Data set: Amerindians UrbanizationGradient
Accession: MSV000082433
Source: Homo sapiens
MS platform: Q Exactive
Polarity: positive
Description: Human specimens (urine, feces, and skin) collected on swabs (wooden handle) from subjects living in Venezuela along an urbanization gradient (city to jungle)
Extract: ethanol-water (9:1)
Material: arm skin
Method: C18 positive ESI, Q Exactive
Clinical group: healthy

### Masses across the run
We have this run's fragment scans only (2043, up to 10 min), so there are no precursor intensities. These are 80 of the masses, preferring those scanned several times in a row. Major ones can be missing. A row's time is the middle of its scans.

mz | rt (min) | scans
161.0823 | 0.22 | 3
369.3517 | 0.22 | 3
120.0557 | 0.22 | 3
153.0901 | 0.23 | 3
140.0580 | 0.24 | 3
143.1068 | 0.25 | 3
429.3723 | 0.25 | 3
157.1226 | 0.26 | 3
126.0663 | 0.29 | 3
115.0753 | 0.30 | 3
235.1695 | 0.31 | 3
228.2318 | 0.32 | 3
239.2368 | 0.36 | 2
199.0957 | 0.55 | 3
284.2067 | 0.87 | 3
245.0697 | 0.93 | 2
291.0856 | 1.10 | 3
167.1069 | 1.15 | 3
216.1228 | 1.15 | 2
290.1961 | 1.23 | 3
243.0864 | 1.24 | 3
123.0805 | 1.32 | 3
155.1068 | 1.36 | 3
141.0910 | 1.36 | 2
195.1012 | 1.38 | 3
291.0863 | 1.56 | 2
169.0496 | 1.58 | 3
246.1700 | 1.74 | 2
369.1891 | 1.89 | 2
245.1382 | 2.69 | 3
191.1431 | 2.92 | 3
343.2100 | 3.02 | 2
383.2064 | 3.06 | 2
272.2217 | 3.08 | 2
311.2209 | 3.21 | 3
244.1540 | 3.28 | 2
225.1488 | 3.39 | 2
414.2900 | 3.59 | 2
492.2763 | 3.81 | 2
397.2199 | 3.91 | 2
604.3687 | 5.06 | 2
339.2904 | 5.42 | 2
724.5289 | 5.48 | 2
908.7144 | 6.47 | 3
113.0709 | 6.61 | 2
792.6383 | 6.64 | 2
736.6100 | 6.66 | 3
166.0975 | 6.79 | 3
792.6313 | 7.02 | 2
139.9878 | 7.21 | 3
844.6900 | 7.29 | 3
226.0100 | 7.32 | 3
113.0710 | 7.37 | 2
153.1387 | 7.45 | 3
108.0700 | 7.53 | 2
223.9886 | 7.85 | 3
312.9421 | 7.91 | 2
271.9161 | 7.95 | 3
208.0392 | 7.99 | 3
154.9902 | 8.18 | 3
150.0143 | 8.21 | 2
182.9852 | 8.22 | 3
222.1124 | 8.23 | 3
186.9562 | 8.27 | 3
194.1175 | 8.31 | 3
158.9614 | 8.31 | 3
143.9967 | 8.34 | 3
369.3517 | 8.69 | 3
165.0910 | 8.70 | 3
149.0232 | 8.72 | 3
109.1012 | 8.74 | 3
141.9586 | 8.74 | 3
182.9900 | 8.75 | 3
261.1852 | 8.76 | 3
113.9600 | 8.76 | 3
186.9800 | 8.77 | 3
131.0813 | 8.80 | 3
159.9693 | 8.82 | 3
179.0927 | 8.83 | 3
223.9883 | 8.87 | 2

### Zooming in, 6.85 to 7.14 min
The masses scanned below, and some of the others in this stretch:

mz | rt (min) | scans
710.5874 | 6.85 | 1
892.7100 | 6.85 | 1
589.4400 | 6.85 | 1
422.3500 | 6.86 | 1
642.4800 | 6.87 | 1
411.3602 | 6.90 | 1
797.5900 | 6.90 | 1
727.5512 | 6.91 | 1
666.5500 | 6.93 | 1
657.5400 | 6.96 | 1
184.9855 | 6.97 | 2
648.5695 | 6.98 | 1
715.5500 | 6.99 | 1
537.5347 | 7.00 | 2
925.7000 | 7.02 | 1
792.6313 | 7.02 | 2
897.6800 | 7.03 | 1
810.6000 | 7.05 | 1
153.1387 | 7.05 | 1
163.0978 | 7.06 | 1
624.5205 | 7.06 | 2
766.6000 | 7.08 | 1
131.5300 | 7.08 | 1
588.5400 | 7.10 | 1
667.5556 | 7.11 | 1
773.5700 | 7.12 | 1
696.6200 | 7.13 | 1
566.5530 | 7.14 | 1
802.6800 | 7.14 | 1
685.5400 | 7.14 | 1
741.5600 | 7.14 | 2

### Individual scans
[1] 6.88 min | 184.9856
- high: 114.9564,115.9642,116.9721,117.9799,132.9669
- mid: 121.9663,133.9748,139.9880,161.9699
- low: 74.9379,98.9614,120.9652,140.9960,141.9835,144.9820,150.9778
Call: Likely inorganic or metal-containing ion.

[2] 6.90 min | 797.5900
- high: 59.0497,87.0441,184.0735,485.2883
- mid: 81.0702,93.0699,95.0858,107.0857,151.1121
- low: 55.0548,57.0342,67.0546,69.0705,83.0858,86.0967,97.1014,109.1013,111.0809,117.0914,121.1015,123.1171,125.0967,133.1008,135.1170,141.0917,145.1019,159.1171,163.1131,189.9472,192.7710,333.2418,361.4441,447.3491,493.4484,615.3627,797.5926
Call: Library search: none. No confident formula. Fragments with one fitting formula: 159.1171 C12H15+, 151.1121 C10H15O+, 145.1019 C11H13+, 141.0917 C8H13O2+, 135.1170 C10H15+, 123.1171 C9H15+, 117.0914 C6H13O2+, 111.0809 C7H11O+, 109.1013 C8H13+, 107.0857 C8H11+, 97.1014 C7H13+, 95.0858 C7H11+, 93.0699 C7H9+, 87.0441 C4H7O2+, 86.0967 C5H12N+, 83.0858 C6H11+, 81.0702 C6H9+, 69.0705 C5H9+, 67.0546 C5H7+, 59.0497 C3H7O+, 57.0342 C3H5O+, 55.0548 C4H7+.

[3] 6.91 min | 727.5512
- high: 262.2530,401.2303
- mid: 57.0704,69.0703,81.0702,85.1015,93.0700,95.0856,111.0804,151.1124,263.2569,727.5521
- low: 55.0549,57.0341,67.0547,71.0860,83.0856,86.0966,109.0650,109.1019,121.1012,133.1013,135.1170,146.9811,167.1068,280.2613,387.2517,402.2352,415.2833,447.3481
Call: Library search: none. No confident formula. Fragments with one fitting formula: 151.1124 C10H15O+, 109.1019 C8H13+, 95.0856 C7H11+, 93.0700 C7H9+, 85.1015 C6H13+, 83.0856 C6H11+, 81.0702 C6H9+, 71.0860 C5H11+, 69.0703 C5H9+, 67.0547 C5H7+, 57.0704 C4H9+.

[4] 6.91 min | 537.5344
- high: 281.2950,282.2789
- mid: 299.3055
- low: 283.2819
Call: [M+H]+ of C34H68N2O2; a weak lead is N-[2-(hexadecanoylamino)ethyl]hexadecanamide, CCCCCCCCCCCCCCCC(=O)NCCNC(=O)CCCCCCCCCCCCCCC or something close to it. Class: Fatty Acyls.
Assigned peaks: 299.3055 C18H39N2O+ | 282.2789 C18H36NO+ | 281.2950 C18H37N2+

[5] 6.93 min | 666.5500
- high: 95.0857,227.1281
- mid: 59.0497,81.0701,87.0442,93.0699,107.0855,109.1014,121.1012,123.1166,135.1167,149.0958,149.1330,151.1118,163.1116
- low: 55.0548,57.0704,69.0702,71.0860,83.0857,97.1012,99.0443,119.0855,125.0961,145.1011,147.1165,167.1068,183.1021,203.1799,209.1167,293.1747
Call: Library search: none. Tentative formulas, best first: C36H76NO9+ 0.51. Top candidate: [M+NH4]+ of C36H72O9. Under C36H76NO9+: assigned ions: 293.1747 C17H25O4+, 227.1281 C12H19O4+, 209.1167 C12H17O3+, 203.1799 C15H23+, 183.1021 C10H15O3+, 167.1068 C10H15O2+, 163.1116 C11H15O+, 151.1118 C10H15O+, 149.1330 C11H17+, 149.0958 C10H13O+, 147.1165 C11H15+, 145.1011 C11H13+, 135.1167 C10H15+, 123.1166 C9H15+, 119.0855 C9H11+, 109.1014 C8H13+, 107.0855 C8H11+, 99.0443 C5H7O2+, 97.1012 C7H13+, 95.0857 C7H11+, 93.0699 C7H9+, 87.0442 C4H7O2+, 83.0857 C6H11+, 81.0701 C6H9+, 71.0860 C5H11+, 69.0702 C5H9+, 59.0497 C3H7O+, 57.0704 C4H9+, 55.0548 C4H7+.

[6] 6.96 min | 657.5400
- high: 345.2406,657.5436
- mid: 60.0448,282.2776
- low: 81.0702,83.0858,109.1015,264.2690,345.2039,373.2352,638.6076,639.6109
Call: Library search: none. No confident formula. Fragments with one fitting formula: 81.0702 C6H9+, 60.0448 C2H6NO+.

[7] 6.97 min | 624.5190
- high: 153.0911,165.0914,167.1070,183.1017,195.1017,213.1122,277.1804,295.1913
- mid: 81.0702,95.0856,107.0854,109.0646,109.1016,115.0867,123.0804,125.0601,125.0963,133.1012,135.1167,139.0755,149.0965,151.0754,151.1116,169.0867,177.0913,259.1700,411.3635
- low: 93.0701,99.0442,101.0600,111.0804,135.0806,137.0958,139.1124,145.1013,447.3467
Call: Tentative composition C37H70NO6+.
Assigned peaks: 295.1913 C17H27O4+ | 277.1804 C17H25O3+ | 259.1700 C17H23O2+ | 213.1122 C11H17O4+ | 195.1017 C11H15O3+ | 183.1017 C10H15O3+ | 177.0913 C11H13O2+ | 169.0867 C9H13O3+ | 167.1070 C10H15O2+ | 165.0914 C10H13O2+ | 153.0911 C9H13O2+ | 151.1116 C10H15O+ | 151.0754 C9H11O2+ | 149.0965 C10H13O+ | 145.1013 C11H13+ | 139.1124 C9H15O+ | 139.0755 C8H11O2+ | 137.0958 C9H13O+ | 135.1167 C10H15+ | 125.0601 C7H9O2+ | 111.0804 C7H11O+ | 109.1016 C8H13+ | 109.0646 C7H9O+ | 107.0854 C8H11+ | 101.0600 C5H9O2+ | 99.0442 C5H7O2+ | 95.0856 C7H11+ | 93.0701 C7H9+ | 81.0702 C6H9+

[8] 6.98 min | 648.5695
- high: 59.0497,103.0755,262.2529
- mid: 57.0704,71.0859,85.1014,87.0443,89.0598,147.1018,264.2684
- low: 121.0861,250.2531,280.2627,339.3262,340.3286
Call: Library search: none. No confident formula. Fragments with one fitting formula: 147.1018 C7H15O3+, 103.0755 C5H11O2+, 89.0598 C4H9O2+, 87.0443 C4H7O2+, 85.1014 C6H13+, 71.0859 C5H11+, 59.0497 C3H7O+, 57.0704 C4H9+. Commonly read as 89.0598 (polyethylene glycol unit), though other structures fit.

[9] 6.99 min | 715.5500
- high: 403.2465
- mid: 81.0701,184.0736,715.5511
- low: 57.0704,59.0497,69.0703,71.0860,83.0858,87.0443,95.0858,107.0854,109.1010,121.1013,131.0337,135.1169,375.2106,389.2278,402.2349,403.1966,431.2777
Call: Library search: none. Tentative formulas, best first: C44H75O7+ 0.82. Top candidate: [M+H]+ of C44H74O7. Under C44H75O7+: fragment formulas: 431.2777 C26H39O5+, 403.2465 C24H35O5+, 135.1169 C10H15+, 131.0337 C5H7O4+, 109.1010 C8H13+, 107.0854 C8H11+, 95.0858 C7H11+, 87.0443 C4H7O2+, 83.0858 C6H11+, 81.0701 C6H9+, 71.0860 C5H11+, 69.0703 C5H9+, 59.0497 C3H7O+, 57.0704 C4H9+.

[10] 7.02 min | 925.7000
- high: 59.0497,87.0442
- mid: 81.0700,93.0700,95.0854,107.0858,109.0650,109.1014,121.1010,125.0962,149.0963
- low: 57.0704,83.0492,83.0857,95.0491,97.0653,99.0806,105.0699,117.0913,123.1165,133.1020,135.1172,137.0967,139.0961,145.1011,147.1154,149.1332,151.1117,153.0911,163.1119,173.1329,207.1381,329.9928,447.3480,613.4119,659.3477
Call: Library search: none. No confident formula. Fragments with one fitting formula: 173.1329 C13H17+, 163.1119 C11H15O+, 149.1332 C11H17+, 149.0963 C10H13O+, 145.1011 C11H13+, 137.0967 C9H13O+, 135.1172 C10H15+, 123.1165 C9H15+, 117.0913 C6H13O2+, 109.1014 C8H13+, 109.0650 C7H9O+, 107.0858 C8H11+, 105.0699 C8H9+, 99.0806 C6H11O+, 97.0653 C6H9O+, 95.0854 C7H11+, 95.0491 C6H7O+, 93.0700 C7H9+, 87.0442 C4H7O2+, 83.0857 C6H11+, 83.0492 C5H7O+, 81.0700 C6H9+, 59.0497 C3H7O+, 57.0704 C4H9+.

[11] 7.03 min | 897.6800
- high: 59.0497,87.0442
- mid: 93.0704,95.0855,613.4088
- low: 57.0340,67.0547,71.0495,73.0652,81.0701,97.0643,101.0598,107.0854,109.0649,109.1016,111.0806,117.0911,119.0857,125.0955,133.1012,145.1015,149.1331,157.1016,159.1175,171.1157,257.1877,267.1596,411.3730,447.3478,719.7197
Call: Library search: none. No confident formula. Fragments with one fitting formula: 159.1175 C12H15+, 119.0857 C9H11+, 117.0911 C6H13O2+, 109.1016 C8H13+, 109.0649 C7H9O+, 107.0854 C8H11+, 95.0855 C7H11+, 93.0704 C7H9+, 87.0442 C4H7O2+, 81.0701 C6H9+, 73.0652 C4H9O+, 71.0495 C4H7O+, 67.0547 C5H7+, 59.0497 C3H7O+, 57.0340 C3H5O+.

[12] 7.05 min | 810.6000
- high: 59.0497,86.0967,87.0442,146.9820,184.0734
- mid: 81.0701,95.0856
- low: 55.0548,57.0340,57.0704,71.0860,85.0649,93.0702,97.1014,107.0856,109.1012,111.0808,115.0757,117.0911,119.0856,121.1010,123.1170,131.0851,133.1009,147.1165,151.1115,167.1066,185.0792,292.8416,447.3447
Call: Likely the lipid PC 38:4 (C46H84NO8P, [M+H]+).
Assigned peaks: 184.0734 C5H15NO4P+ | 167.1066 C10H15O2+ | 151.1115 C10H15O+ | 147.1165 C11H15+ | 131.0851 C10H11+ | 123.1170 C9H15+ | 119.0856 C9H11+ | 117.0911 C6H13O2+ | 115.0757 C6H11O2+ | 111.0808 C7H11O+ | 109.1012 C8H13+ | 107.0856 C8H11+ | 97.1014 C7H13+ | 95.0856 C7H11+ | 93.0702 C7H9+ | 87.0442 C4H7O2+ | 86.0967 C5H12N+ | 85.0649 C5H9O+ | 81.0701 C6H9+ | 71.0860 C5H11+ | 59.0497 C3H7O+ | 57.0704 C4H9+ | 57.0340 C3H5O+ | 55.0548 C4H7+

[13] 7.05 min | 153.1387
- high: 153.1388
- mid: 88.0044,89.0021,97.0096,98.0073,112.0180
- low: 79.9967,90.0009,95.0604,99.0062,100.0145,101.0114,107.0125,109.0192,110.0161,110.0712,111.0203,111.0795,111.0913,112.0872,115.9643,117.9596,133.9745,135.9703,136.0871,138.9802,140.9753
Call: The ion is C9H17N2+. Another ion of the same compound would help confirm this.

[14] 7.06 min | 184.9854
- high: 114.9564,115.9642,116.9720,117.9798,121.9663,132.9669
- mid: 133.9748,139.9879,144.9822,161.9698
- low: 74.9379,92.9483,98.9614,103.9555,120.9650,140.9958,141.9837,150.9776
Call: Likely inorganic or metal-containing ion.

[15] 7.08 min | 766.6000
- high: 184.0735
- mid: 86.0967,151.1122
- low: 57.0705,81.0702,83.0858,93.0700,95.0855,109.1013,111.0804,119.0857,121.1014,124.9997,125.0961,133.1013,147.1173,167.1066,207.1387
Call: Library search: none. No confident formula. Fragments with one fitting formula: 151.1122 C10H15O+, 119.0857 C9H11+, 109.1013 C8H13+, 95.0855 C7H11+, 86.0967 C5H12N+, 81.0702 C6H9+.

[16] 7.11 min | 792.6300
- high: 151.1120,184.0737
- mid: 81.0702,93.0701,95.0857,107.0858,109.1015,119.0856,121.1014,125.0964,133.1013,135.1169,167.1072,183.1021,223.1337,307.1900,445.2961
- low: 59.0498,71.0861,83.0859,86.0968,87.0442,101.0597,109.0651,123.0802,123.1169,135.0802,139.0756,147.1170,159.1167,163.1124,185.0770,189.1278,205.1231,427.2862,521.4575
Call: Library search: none. No confident formula. Fragments with one fitting formula: 159.1167 C12H15+, 151.1120 C10H15O+, 135.1169 C10H15+, 119.0856 C9H11+, 109.1015 C8H13+, 109.0651 C7H9O+, 107.0858 C8H11+, 101.0597 C5H9O2+, 95.0857 C7H11+, 93.0701 C7H9+, 87.0442 C4H7O2+, 86.0968 C5H12N+, 83.0859 C6H11+, 81.0702 C6H9+, 59.0498 C3H7O+.

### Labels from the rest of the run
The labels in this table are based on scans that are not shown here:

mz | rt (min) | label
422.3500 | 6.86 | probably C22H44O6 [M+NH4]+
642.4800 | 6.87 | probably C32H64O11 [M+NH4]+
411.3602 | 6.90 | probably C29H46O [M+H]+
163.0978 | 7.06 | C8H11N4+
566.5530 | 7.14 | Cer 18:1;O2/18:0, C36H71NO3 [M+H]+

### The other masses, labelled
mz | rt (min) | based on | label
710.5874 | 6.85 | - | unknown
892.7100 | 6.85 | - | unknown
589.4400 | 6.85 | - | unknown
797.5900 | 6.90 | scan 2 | unknown
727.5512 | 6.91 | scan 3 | unknown
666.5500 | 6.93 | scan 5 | unknown
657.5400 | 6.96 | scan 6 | unknown
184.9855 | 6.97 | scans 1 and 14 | probably an inorganic or metal-containing ion
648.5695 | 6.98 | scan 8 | unknown
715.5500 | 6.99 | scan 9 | unknown
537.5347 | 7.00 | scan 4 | tentatively N-[2-(hexadecanoylamino)ethyl]hexadecanamide or an isomer, C34H68N2O2 [M+H]+, usually a lab contaminant
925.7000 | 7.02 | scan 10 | unknown
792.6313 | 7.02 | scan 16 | unknown
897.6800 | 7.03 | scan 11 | unknown
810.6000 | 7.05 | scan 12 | likely PC 38:4, C46H84NO8P [M+H]+
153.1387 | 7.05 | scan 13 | probably C9H17N2+
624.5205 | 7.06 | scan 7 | tentatively C37H70NO6+
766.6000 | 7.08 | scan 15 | unknown
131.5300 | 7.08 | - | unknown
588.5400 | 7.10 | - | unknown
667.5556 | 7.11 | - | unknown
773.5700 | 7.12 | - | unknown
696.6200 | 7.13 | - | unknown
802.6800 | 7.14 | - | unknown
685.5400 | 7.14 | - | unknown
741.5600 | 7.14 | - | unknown